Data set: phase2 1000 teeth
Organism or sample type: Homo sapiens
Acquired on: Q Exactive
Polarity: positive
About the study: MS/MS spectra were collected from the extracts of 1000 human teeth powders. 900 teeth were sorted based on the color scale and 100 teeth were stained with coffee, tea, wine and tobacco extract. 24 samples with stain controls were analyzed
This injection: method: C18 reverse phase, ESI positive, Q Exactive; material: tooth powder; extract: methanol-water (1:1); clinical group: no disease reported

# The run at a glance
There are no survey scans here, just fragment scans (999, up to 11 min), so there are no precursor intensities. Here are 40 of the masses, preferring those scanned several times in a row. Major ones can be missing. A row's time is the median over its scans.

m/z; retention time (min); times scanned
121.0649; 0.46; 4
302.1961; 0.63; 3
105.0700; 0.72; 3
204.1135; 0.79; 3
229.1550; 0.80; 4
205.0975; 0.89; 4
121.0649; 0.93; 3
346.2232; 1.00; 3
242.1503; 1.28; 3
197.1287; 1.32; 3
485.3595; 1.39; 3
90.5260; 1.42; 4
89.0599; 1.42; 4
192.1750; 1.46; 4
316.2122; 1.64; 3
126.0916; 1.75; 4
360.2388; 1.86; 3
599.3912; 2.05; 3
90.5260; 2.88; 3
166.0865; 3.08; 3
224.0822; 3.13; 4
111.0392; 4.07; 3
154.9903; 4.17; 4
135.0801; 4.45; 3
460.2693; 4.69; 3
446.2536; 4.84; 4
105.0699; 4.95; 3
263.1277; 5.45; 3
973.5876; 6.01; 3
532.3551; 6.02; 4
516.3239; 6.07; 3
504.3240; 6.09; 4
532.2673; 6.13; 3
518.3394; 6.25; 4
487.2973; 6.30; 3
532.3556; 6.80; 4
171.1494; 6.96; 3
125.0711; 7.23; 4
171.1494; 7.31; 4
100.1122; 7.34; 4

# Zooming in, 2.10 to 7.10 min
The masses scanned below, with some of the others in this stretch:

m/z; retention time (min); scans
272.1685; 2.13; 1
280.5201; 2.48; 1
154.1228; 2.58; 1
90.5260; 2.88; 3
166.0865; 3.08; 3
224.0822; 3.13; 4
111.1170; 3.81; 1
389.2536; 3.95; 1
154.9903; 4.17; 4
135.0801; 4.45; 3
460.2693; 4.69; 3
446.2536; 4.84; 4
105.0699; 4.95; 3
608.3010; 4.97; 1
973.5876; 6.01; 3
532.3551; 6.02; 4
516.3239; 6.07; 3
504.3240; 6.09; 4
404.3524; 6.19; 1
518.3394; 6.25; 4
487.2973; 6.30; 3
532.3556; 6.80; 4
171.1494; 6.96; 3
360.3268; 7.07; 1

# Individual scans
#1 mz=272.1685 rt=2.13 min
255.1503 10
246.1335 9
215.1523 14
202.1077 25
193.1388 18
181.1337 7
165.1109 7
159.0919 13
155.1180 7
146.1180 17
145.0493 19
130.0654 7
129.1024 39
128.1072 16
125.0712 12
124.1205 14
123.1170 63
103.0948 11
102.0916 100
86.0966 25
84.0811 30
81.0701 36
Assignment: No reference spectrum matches. No formula scored well. Small ions: 129.1024 C6H13N2O+, 123.1170 C9H15+, 102.0916 C5H12NO+, 84.0811 C5H10N+, 81.0701 C6H9+.

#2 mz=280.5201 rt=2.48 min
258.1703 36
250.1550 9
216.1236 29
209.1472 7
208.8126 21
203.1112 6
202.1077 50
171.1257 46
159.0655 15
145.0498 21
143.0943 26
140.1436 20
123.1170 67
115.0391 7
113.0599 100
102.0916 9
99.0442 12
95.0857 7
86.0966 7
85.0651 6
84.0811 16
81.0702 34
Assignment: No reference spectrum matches. No formula scored well.

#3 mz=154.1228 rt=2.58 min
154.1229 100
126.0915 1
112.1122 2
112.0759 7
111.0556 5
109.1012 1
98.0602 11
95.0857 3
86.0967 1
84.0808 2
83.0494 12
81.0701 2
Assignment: C9H16NO+; most likely C9H15NO as [M+H]+. No structure assigned. (p = 0.75)

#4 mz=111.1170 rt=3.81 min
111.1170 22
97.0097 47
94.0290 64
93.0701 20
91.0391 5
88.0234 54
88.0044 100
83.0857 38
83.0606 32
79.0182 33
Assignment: Tentative composition C8H15+. Possibly formed in the source.

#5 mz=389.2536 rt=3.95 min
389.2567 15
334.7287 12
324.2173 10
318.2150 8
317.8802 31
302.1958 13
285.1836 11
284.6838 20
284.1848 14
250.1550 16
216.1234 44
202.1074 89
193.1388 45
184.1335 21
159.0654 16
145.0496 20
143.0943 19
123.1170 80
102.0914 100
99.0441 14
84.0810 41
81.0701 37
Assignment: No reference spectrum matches. No formula scored well. Small ions: 123.1170 C9H15+, 102.0914 C5H12NO+, 99.0441 C5H7O2+, 84.0810 C5H10N+, 81.0701 C6H9+.

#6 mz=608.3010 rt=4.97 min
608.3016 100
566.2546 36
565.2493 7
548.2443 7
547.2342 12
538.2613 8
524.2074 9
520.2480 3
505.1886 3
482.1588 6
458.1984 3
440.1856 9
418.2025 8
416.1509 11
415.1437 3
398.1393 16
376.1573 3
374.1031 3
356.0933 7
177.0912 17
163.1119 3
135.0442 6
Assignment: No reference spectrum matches. Candidate ion formulas, none certain: C38H42NO6+ 0.70. Precursor loses C3H6 to 566.2546. Small ions: 163.1119 C11H15O+.

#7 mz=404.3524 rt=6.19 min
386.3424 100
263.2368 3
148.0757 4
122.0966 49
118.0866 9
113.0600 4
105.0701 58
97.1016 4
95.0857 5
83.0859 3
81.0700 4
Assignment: C26H46NO2+; most likely C26H45NO2 as [M+H]+. No structure assigned. (p = 0.99).
Candidates for C26H45NO2 [M+H]+, with the chance of each:
CCCCCCC(O)CCCCCCCCCCC(=O)NCCc1ccccc1 (in silico): 0.07
CCCCCCCCCC(O)CCCCCCCC(=O)NCCc1ccccc1 (in silico): 0.05
10-hydroxy-N-(2-phenylethyl)octadecanamide, CCCCCCCCC(O)CCCCCCCCC(=O)NCCc1ccccc1: 0.04
something else: 0.84

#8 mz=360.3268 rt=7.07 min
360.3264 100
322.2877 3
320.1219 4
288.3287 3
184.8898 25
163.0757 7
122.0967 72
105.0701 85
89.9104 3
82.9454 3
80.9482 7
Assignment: [M+H]+ of C24H41NO; a weak lead is C16 0 N-Acyl 2-phenylethylamine, CCCCCCCCCCCCCCCC(=O)NCCc1ccccc1 or something close to it. (p = 0.54) Likely class: Fatty Acyls.

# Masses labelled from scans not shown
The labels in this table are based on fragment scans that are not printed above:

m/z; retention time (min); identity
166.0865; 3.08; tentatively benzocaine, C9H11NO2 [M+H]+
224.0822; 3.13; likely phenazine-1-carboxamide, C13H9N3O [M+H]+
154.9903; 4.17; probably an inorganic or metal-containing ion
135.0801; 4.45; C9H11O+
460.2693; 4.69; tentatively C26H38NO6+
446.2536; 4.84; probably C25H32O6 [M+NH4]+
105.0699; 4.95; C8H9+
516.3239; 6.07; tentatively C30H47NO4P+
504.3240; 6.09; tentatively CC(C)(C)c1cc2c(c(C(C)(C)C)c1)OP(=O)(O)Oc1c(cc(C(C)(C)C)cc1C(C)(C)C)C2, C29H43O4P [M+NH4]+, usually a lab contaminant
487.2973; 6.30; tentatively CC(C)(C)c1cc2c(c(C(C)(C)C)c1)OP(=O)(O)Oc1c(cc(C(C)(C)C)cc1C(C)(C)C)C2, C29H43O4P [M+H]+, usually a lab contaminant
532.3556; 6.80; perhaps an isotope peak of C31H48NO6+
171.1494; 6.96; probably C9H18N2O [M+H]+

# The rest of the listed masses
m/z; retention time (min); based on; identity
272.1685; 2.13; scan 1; not assigned
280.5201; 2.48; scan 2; not assigned
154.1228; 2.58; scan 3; probably C9H15NO [M+H]+
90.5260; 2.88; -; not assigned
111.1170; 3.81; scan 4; tentatively C8H15+
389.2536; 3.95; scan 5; not assigned
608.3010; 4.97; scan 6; not assigned
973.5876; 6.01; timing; probably [2M+H]+ of the molecule that gives 504.3240 (C29H43O4P), usually a lab contaminant
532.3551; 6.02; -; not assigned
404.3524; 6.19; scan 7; probably C26H45NO2 [M+H]+
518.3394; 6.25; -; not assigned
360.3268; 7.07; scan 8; tentatively C16 0 N-Acyl 2-phenylethylamine or an isomer, C24H41NO [M+H]+

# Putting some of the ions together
- At 6.09 min, 2 masses probably come from one molecule, tentatively CC(C)(C)c1cc2c(c(C(C)(C)C)c1)OP(=O)(O)Oc1c(cc(C(C)(C)C)cc1C(C)(C)C)C2 (C29H43O4P), usually a lab contaminant: 504.3240 [M+NH4]+ and 973.5876 [2M+H]+.